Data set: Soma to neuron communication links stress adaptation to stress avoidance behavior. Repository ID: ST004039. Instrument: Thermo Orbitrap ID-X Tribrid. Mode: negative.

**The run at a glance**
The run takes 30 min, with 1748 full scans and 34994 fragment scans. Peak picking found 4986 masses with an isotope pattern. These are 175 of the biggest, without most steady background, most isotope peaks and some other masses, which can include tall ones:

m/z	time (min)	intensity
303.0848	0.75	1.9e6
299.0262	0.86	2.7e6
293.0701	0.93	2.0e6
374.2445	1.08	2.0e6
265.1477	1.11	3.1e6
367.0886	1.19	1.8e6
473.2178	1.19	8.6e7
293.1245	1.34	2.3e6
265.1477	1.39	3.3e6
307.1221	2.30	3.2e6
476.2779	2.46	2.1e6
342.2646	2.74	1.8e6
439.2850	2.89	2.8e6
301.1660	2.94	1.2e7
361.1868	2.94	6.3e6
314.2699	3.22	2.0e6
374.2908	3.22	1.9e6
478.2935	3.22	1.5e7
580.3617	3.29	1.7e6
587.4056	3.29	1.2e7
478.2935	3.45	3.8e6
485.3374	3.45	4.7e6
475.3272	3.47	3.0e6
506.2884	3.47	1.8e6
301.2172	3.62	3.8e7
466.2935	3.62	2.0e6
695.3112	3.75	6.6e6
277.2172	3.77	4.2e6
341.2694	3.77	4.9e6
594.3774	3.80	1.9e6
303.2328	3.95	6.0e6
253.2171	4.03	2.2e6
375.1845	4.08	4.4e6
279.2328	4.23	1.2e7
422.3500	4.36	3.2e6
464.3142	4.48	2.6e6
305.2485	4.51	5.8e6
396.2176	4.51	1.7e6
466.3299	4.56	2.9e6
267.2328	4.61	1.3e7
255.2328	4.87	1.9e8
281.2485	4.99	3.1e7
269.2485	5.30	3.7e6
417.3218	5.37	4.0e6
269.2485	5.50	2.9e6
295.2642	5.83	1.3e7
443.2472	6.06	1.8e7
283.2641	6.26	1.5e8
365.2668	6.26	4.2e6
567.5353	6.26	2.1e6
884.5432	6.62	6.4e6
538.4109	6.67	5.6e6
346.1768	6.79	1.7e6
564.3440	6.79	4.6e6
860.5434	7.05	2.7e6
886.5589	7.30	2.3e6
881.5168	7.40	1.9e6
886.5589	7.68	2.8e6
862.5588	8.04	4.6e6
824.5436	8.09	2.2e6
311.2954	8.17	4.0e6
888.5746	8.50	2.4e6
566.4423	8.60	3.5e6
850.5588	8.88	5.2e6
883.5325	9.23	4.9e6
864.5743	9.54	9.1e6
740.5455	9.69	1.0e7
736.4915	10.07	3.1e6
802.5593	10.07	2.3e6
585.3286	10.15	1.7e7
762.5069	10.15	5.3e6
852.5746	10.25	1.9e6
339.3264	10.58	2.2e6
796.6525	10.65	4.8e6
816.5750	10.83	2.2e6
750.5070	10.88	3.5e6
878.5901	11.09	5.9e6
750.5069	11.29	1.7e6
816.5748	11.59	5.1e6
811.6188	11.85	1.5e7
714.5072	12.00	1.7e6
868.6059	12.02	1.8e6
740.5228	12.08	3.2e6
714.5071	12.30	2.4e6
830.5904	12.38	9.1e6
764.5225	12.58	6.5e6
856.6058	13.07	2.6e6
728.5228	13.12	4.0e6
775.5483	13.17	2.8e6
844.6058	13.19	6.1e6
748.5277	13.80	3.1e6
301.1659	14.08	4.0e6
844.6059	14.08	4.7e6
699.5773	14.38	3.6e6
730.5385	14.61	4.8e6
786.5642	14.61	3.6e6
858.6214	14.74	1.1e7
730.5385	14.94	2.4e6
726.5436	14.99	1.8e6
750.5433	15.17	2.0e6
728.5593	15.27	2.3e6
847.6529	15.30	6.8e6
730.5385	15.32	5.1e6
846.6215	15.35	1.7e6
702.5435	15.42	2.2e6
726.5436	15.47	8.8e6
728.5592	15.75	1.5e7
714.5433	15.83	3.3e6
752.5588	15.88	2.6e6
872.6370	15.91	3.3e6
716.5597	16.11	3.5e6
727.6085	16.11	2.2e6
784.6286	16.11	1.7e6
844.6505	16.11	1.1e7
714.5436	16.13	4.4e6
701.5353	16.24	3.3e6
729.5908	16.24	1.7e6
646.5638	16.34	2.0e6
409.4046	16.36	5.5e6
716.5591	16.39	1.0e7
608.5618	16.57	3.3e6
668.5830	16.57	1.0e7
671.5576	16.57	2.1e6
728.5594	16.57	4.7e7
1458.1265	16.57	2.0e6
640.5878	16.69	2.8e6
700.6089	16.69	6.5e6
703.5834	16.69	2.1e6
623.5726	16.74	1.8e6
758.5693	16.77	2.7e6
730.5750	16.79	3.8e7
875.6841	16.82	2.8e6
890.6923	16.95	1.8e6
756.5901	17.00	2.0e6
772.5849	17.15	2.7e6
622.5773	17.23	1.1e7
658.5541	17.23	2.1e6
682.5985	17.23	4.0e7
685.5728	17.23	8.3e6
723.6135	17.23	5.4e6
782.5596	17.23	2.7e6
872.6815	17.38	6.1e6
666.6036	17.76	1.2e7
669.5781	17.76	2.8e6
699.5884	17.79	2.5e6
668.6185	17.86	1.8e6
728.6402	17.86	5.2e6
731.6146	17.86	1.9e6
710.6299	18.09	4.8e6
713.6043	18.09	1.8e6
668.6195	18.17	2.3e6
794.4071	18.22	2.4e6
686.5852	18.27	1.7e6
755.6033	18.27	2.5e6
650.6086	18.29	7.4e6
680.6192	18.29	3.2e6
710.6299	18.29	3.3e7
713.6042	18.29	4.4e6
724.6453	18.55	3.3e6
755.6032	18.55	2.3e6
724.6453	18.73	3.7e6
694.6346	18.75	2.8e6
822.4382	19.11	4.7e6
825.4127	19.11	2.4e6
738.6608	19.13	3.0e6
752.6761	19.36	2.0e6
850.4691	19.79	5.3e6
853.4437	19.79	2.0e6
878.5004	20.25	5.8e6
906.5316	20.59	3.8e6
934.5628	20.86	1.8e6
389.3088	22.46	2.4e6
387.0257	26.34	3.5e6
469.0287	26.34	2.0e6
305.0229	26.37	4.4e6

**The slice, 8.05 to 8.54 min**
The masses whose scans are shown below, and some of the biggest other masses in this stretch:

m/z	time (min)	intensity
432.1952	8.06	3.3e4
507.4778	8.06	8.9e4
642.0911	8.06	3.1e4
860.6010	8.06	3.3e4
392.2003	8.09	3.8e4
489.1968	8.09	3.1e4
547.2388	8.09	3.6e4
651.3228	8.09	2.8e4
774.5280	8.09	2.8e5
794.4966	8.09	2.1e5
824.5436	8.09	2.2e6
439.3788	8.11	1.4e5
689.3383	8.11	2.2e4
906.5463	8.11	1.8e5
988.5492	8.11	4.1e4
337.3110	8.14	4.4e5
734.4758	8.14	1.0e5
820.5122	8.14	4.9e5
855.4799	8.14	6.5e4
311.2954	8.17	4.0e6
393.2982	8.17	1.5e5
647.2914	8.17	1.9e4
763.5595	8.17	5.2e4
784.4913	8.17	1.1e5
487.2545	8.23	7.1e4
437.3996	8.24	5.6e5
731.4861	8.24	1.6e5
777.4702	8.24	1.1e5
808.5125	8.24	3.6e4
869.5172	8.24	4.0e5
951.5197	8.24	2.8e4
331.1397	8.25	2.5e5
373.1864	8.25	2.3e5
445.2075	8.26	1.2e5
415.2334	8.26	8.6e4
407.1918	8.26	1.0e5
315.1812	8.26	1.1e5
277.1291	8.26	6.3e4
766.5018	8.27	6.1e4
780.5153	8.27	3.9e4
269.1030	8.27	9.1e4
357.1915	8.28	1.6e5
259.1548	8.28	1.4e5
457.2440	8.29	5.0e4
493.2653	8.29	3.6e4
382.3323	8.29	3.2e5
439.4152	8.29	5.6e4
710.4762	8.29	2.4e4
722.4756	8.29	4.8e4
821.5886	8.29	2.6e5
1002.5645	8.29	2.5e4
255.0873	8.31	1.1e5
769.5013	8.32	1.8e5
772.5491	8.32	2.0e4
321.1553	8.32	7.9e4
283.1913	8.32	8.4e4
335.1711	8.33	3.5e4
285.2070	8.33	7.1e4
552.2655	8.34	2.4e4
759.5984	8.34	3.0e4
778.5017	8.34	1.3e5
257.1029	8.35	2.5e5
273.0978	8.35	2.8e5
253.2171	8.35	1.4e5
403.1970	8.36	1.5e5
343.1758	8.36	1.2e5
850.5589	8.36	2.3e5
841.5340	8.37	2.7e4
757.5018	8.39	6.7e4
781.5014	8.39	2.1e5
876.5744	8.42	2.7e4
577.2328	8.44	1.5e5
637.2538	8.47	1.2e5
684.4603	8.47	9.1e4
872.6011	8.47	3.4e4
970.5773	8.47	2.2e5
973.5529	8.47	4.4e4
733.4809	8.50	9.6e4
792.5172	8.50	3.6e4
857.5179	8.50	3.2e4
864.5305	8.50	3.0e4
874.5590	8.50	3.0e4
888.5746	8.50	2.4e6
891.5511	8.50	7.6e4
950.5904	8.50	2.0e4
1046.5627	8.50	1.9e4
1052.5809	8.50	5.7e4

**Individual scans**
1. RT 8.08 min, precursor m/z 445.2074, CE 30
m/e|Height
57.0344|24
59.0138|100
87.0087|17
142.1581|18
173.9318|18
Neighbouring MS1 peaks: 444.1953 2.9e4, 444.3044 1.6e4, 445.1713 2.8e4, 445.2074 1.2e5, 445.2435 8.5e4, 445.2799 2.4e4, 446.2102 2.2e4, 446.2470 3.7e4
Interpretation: Tentative composition C21H33O10-. A better scan would help confirm this. The spectrum may be mixed.
Annotated peaks: 87.0087 C3H3O3- | 59.0138 C2H3O2- | 57.0344 C3H5O-

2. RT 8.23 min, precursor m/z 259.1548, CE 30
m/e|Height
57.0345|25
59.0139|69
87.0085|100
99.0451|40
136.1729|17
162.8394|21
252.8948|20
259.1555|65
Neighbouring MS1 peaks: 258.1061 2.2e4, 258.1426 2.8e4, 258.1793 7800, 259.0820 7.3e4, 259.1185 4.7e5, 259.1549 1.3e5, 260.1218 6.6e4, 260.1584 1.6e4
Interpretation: Composition C13H23O5-; not identified further.
Annotated peaks: 259.1555 precursor | 99.0451 C5H7O2- | 87.0085 C3H3O3- | 59.0139 C2H3O2- | 57.0345 C3H5O-

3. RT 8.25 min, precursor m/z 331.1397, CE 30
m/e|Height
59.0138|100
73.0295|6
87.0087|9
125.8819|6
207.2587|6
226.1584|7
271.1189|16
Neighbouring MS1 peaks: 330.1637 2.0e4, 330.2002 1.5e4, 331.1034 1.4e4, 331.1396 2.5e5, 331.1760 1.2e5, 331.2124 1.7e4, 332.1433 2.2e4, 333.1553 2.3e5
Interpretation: Composition C15H23O8-; not identified further.
Annotated peaks: 271.1189 C13H19O6- | 87.0087 C3H3O3- | 73.0295 C3H5O2- | 59.0138 C2H3O2-

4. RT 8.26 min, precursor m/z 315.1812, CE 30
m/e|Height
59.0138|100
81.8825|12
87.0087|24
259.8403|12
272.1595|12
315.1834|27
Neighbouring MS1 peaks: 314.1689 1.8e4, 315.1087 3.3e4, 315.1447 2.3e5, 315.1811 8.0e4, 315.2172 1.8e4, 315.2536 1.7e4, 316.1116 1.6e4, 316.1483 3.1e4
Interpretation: Composition C16H27O6-; not identified further.
Annotated peaks: 315.1834 precursor | 87.0087 C3H3O3- | 59.0138 C2H3O2-

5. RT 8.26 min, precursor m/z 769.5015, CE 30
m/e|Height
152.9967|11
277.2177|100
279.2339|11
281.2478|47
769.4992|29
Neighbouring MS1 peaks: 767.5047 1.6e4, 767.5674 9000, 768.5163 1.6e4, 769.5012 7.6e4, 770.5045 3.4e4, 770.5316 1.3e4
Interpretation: Likely formula C42H75O10P ([M-H]-, ion C42H74O10P-). Likely class: Glycerophospholipids.
Annotated peaks: 769.4992 precursor | 281.2478 C18H33O2- | 279.2339 C18H31O2- | 277.2177 C18H29O2- | 152.9967 C3H6O5P-

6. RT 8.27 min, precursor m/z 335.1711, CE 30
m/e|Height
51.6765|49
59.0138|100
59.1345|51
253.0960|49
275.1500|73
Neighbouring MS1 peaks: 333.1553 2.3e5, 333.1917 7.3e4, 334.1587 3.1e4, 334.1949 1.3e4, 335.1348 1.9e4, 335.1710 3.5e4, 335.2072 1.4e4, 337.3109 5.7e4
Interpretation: Tentative composition C15H27O8-.
Annotated peaks: 275.1500 C13H23O6- | 59.0138 C2H3O2-

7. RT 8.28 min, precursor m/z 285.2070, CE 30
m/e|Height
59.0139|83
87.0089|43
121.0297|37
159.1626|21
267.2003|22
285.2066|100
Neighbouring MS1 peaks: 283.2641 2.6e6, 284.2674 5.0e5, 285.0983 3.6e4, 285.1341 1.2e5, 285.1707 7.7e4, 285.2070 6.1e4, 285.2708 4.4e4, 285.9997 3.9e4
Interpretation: Composition C16H29O4-; not identified further.
Annotated peaks: 285.2066 precursor | 121.0297 C7H5O2- | 87.0089 C3H3O3- | 59.0139 C2H3O2-

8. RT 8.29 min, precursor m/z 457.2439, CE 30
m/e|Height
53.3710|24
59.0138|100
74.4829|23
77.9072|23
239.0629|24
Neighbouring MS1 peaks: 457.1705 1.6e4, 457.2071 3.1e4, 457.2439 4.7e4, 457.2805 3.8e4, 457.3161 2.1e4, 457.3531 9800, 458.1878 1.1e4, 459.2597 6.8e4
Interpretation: Tentative composition C23H37O9-. A better scan would help confirm this. The spectrum may be mixed.
Annotated peaks: 59.0138 C2H3O2-

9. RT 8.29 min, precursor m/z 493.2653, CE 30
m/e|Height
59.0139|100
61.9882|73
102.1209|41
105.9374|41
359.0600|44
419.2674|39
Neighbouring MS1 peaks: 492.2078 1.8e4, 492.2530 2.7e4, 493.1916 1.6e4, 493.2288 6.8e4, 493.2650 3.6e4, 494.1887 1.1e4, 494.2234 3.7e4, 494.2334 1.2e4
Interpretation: Tentative composition C23H41O11-. Another ion of the same compound would help confirm this. Much of the strong signal is not assigned to this ion. The spectrum may be mixed.

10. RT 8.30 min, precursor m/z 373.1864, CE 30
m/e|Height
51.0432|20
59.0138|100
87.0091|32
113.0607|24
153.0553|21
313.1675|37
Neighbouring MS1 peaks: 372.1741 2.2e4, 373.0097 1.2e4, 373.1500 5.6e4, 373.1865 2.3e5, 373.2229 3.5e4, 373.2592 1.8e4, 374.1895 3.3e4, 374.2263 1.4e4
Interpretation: Composition C18H29O8-; not identified further.
Annotated peaks: 153.0553 C8H9O3- | 113.0607 C6H9O2- | 87.0091 C3H3O3- | 59.0138 C2H3O2-

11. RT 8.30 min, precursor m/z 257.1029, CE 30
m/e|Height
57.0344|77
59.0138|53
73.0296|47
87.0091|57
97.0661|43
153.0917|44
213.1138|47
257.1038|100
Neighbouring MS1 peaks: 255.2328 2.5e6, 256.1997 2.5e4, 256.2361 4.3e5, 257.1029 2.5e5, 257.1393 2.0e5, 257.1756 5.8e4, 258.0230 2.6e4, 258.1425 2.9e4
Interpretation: Composition C12H17O6-; not identified further.
Annotated peaks: 257.1038 precursor | 213.1138 C11H17O4- | 153.0917 C9H13O2- | 97.0661 C6H9O- | 87.0091 C3H3O3- | 73.0296 C3H5O2- | 59.0138 C2H3O2- | 57.0344 C3H5O-

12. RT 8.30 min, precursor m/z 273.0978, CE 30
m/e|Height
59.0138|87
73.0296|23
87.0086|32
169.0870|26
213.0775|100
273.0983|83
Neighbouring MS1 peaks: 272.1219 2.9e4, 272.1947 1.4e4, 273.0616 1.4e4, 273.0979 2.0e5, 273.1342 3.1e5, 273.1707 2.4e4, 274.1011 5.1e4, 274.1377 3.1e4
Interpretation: Composition C12H17O7-; not identified further.
Annotated peaks: 273.0983 precursor | 213.0775 C10H13O5- | 169.0870 C9H13O3- | 87.0086 C3H3O3- | 73.0296 C3H5O2- | 59.0138 C2H3O2-

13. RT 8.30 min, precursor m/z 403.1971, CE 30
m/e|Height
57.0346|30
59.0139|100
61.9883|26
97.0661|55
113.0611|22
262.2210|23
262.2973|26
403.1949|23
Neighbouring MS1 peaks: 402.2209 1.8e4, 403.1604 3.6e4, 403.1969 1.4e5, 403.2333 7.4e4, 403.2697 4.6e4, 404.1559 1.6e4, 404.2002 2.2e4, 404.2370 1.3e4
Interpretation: Composition C19H31O9-; not identified further.
Annotated peaks: 403.1949 precursor | 113.0611 C6H9O2- | 97.0661 C6H9O- | 59.0139 C2H3O2- | 57.0346 C3H5O-

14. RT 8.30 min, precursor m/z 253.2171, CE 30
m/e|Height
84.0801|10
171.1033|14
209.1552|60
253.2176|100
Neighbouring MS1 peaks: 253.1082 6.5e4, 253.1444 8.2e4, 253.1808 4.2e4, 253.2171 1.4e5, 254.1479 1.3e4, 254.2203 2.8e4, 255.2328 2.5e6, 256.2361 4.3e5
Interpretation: Composition C16H29O2-; not identified further. May be an in-source fragment.
Annotated peaks: 253.2176 precursor | 209.1552 C13H21O2-

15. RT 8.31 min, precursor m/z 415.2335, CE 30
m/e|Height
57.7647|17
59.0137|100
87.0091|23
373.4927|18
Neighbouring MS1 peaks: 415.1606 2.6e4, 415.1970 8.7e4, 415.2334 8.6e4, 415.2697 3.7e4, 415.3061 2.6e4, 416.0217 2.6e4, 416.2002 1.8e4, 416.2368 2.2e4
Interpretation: Composition C21H35O8-; not identified further. The spectrum may be mixed.
Annotated peaks: 87.0091 C3H3O3- | 59.0137 C2H3O2-

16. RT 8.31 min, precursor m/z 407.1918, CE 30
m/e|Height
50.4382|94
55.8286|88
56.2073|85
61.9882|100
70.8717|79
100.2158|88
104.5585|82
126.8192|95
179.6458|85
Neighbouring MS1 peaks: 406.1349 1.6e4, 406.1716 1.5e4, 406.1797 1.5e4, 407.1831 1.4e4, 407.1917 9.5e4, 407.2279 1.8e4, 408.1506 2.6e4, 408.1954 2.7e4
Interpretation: Tentative composition C18H31O10-. A better scan would help confirm this. Much of the strong signal is not assigned to this ion.

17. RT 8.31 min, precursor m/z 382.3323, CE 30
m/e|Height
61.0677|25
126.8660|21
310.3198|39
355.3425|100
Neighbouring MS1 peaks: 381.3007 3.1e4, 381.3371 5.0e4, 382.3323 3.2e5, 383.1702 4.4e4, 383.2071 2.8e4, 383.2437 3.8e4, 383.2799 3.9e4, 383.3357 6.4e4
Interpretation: Composition C23H44NO3-; not identified further. A better scan would help confirm this. Much of the strong signal is not assigned to this ion.

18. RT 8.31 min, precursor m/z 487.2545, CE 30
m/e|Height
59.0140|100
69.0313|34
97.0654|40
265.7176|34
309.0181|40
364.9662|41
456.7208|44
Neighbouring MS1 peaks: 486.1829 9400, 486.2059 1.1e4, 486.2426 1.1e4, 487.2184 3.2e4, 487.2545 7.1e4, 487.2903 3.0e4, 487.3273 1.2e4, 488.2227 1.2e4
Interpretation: Tentative composition C24H39O10-. A better scan would help confirm this. Much of the strong signal is not assigned to this ion. The spectrum may be mixed.

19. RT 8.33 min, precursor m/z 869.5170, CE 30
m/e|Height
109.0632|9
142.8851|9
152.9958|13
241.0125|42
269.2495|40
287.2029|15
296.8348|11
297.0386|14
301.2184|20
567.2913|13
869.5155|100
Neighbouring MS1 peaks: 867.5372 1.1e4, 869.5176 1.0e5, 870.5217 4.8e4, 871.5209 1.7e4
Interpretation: Level 3: PI 17:0_20:5 | C46H79O13P | [M-H]-.
Annotated peaks: 869.5155 precursor | 297.0386 C9H14O9P- | 269.2495 C17H33O2- | 241.0125 C6H10O8P- | 152.9958 C3H6O5P-

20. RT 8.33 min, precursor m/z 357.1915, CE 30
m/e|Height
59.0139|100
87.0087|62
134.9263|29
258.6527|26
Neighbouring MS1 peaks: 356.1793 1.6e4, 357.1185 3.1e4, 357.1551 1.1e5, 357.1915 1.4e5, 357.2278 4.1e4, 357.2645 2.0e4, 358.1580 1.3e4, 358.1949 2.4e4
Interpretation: Composition C18H29O7-; not identified further. A better scan would help confirm this. The spectrum may be mixed.
Annotated peaks: 87.0087 C3H3O3- | 59.0139 C2H3O2-

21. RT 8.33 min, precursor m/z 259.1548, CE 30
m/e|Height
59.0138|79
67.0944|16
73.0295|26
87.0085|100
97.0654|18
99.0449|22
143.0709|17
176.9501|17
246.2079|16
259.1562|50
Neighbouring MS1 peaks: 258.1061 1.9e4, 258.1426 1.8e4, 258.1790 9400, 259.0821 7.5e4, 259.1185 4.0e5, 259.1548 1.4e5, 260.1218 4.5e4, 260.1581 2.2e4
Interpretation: Composition C13H23O5-; not identified further.
Annotated peaks: 259.1562 precursor | 143.0709 C7H11O3- | 99.0449 C5H7O2- | 97.0654 C6H9O- | 87.0085 C3H3O3- | 73.0295 C3H5O2- | 59.0138 C2H3O2-

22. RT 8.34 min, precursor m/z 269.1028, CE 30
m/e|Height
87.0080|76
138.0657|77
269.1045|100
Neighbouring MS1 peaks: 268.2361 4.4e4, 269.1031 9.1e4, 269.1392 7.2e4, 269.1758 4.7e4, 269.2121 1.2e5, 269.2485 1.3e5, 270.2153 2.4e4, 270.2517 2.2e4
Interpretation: Tentative composition C13H17O6-. Another ion of the same compound would help confirm this. The spectrum may be mixed.

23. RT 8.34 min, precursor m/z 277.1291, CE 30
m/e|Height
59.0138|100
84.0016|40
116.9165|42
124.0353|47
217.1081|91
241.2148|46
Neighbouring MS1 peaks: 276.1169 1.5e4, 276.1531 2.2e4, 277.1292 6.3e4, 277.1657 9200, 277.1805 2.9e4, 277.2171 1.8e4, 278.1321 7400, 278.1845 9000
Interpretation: Tentative composition C12H21O7-.
Annotated peaks: 217.1081 C10H17O5- | 59.0138 C2H3O2-

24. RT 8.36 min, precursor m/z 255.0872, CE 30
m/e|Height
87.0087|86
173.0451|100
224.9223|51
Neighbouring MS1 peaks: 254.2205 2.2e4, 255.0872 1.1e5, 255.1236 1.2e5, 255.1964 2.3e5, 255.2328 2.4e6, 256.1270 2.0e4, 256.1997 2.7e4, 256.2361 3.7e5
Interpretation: Composition C12H15O6-; not identified further.
Annotated peaks: 173.0451 C7H9O5- | 87.0087 C3H3O3-

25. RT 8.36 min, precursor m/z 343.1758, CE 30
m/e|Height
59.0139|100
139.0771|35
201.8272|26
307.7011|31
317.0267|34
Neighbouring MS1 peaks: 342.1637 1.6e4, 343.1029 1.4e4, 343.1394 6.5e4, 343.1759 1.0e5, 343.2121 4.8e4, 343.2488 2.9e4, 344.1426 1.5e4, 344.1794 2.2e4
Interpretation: Composition C17H27O7-; not identified further.
Annotated peaks: 139.0771 C8H11O2- | 59.0139 C2H3O2-

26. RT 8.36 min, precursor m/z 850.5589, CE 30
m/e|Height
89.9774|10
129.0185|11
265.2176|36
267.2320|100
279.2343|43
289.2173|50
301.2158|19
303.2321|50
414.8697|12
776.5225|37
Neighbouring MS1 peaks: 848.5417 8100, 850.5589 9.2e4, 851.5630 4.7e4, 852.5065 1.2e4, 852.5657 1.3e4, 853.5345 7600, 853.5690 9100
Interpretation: phosphatidylcholine; PC 37:6; C45H78NO8P; [M+CH3COO]-. Only the total of carbons and double bonds is known.
Annotated peaks: 776.5225 C44H75NO8P- | 303.2321 C20H31O2- | 289.2173 C19H29O2- | 267.2320 C17H31O2- | 265.2176 C17H29O2- | 129.0185 C5H5O4-

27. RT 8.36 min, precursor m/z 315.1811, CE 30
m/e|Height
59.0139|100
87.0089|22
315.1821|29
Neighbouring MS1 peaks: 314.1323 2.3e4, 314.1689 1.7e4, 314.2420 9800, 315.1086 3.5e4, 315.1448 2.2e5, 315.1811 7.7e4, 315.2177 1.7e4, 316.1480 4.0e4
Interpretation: Composition C16H27O6-; not identified further.
Annotated peaks: 315.1821 precursor | 87.0089 C3H3O3- | 59.0139 C2H3O2-

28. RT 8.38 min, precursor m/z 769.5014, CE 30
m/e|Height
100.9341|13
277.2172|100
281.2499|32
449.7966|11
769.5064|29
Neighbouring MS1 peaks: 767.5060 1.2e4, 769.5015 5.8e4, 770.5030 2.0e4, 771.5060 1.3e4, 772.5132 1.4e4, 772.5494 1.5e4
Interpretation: Likely formula C42H75O10P ([M-H]-, ion C42H74O10P-).
Annotated peaks: 769.5064 precursor | 277.2172 C18H29O2-

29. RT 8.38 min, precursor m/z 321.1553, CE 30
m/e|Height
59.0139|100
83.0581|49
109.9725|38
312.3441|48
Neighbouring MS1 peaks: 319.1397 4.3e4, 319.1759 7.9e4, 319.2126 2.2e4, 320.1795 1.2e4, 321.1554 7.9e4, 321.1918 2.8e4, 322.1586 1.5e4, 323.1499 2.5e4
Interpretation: Tentative composition C14H25O8-. A better scan would help confirm this. Much of the strong signal is not assigned to this ion.

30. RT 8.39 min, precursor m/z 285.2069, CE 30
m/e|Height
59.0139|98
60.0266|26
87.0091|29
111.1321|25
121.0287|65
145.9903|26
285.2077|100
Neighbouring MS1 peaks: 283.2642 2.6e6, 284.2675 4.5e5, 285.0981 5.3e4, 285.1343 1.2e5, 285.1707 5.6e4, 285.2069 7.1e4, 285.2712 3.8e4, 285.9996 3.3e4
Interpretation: Composition C16H29O4-; not identified further.
Annotated peaks: 285.2077 precursor | 121.0287 C7H5O2- | 87.0091 C3H3O3- | 59.0139 C2H3O2-

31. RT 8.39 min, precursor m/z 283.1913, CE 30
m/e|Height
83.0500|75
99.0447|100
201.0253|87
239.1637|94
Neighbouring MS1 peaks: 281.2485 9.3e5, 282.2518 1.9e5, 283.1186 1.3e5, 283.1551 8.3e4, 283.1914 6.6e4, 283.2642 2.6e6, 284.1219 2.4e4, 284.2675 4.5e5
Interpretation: Composition C16H27O4-; not identified further. A better scan would help confirm this. The spectrum may be mixed.

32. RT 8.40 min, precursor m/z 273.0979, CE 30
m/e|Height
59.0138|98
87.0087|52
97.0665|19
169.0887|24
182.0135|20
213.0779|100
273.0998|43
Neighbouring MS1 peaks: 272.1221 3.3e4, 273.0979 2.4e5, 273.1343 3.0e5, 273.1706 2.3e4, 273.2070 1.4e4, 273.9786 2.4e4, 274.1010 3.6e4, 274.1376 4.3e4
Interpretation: Composition C12H17O7-; not identified further. The spectrum may be mixed.
Annotated peaks: 273.0998 precursor | 97.0665 C6H9O- | 87.0087 C3H3O3- | 59.0138 C2H3O2-

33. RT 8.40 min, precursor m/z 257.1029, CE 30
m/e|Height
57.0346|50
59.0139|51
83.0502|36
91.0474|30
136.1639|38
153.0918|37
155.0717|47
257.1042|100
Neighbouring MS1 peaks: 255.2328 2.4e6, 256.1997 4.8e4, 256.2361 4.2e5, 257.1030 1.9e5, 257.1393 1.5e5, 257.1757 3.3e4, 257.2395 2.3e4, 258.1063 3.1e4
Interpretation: Tentative composition C12H17O6-. The spectrum may be mixed.
Annotated peaks: 257.1042 precursor | 155.0717 C8H11O3- | 153.0918 C9H13O2- | 83.0502 C5H7O- | 59.0139 C2H3O2- | 57.0346 C3H5O-

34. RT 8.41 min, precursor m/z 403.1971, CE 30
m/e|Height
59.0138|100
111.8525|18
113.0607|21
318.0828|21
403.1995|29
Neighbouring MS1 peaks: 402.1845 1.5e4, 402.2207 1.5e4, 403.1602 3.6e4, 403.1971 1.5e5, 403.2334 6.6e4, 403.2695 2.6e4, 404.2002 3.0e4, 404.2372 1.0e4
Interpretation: Tentative composition C19H31O9-.
Annotated peaks: 403.1995 precursor | 113.0607 C6H9O2- | 59.0138 C2H3O2-

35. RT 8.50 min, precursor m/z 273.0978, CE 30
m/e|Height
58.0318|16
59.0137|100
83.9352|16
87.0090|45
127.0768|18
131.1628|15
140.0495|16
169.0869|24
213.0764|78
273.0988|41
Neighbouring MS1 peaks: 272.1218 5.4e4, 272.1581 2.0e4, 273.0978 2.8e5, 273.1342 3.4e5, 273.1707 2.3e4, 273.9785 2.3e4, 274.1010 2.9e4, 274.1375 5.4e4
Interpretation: Composition C12H17O7-; not identified further.
Annotated peaks: 273.0988 precursor | 213.0764 C10H13O5- | 169.0869 C9H13O3- | 127.0768 C7H11O2- | 87.0090 C3H3O3- | 59.0137 C2H3O2-

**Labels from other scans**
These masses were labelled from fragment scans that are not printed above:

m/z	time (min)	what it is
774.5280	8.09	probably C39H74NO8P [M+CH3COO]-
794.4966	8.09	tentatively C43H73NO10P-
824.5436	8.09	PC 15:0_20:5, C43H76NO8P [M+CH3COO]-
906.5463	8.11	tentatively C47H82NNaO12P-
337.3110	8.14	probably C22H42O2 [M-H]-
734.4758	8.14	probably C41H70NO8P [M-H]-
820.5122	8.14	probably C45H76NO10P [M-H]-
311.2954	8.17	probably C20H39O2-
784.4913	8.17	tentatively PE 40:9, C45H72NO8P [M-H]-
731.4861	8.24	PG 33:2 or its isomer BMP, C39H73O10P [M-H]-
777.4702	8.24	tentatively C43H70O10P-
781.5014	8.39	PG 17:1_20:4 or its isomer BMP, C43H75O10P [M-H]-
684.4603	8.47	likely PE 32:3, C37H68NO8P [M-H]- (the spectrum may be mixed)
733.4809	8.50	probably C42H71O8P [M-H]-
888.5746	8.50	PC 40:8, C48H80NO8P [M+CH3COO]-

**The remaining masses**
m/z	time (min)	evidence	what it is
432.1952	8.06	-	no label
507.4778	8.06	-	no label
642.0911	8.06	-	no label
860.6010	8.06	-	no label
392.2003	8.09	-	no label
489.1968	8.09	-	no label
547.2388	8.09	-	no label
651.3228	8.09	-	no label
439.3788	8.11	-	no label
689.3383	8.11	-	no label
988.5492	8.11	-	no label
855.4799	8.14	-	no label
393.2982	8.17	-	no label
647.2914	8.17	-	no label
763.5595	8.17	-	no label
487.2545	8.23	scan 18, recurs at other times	tentatively C24H39O10- (the spectrum may be mixed) (perhaps background, or a peak's tail)
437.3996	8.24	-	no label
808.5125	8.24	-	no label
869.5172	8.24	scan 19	PI 17:0_20:5, C46H79O13P [M-H]-
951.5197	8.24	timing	probably [M-H+CH3COONa]- of the molecule that gives 869.5172 (PI 17:0_20:5)
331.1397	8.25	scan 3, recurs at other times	C15H23O8- (perhaps background, or a peak's tail)
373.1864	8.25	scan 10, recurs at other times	C18H29O8- (perhaps background, or a peak's tail)
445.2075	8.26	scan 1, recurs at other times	tentatively C21H33O10- (the spectrum may be mixed) (perhaps background, or a peak's tail)
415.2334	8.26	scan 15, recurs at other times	C21H35O8- (the spectrum may be mixed) (perhaps background, or a peak's tail)
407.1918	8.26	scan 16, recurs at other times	tentatively C18H31O10- (the spectrum may be mixed) (perhaps background, or a peak's tail)
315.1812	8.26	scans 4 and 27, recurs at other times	C16H27O6- (perhaps background, or a peak's tail)
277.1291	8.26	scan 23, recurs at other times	tentatively C12H21O7- (perhaps background, or a peak's tail)
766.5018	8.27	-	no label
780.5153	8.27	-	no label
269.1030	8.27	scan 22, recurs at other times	tentatively C13H17O6- (the spectrum may be mixed) (perhaps background, or a peak's tail)
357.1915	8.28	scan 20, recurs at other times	probably C18H29O7- (the spectrum may be mixed) (perhaps background, or a peak's tail)
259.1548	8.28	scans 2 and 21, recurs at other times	C13H23O5- (perhaps background, or a peak's tail)
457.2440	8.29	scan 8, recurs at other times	tentatively C23H37O9- (the spectrum may be mixed) (perhaps background, or a peak's tail)
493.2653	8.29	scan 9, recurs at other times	tentatively C23H41O11- (the spectrum may be mixed) (perhaps background, or a peak's tail)
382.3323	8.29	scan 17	probably C23H44NO3- (the spectrum may be mixed)
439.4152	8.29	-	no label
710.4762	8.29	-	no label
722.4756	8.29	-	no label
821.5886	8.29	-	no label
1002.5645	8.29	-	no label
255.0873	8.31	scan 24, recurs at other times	C12H15O6- (perhaps background, or a peak's tail)
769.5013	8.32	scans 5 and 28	probably C42H75O10P [M-H]-
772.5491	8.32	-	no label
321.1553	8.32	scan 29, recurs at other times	tentatively C14H25O8- (the spectrum may be mixed) (perhaps background, or a peak's tail)
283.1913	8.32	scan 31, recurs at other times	probably C16H27O4- (the spectrum may be mixed) (perhaps background, or a peak's tail)
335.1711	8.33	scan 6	tentatively C15H27O8-
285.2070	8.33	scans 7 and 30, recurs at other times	C16H29O4- (perhaps background, or a peak's tail)
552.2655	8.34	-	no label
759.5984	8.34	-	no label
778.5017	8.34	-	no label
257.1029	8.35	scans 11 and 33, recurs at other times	C12H17O6- (perhaps background, or a peak's tail)
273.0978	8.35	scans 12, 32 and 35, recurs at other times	C12H17O7- (perhaps background, or a peak's tail)
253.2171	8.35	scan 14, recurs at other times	C16H29O2- (perhaps background, or a peak's tail)
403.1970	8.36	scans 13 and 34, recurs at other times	C19H31O9- (perhaps background, or a peak's tail)
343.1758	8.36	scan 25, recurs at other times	C17H27O7- (perhaps background, or a peak's tail)
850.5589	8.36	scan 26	PC 37:6, C45H78NO8P [M+CH3COO]-
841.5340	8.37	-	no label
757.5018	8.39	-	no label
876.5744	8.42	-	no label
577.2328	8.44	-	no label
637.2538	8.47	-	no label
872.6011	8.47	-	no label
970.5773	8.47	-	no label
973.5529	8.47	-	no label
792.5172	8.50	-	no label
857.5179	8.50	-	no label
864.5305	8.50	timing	probably [M+Cl]- of the molecule that gives 888.5746 (PC 40:8)
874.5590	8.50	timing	probably [M+HCOO]- of the molecule that gives 888.5746 (PC 40:8)
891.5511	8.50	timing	probably [M+NO3]- of the molecule that gives 888.5746 (PC 40:8)
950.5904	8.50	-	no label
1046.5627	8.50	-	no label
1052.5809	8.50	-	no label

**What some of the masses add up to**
- At 8.24 min, 2 masses probably come from one molecule, PI 17:0_20:5 (C46H79O13P): 869.5172 [M-H]- and 951.5197 [M-H+CH3COONa]-.
- At 8.50 min, 4 masses probably come from one molecule, PC 40:8 (C48H80NO8P): 888.5746 [M+CH3COO]-, 874.5590 [M+HCOO]-, 864.5305 [M+Cl]- and 891.5511 [M+NO3]-.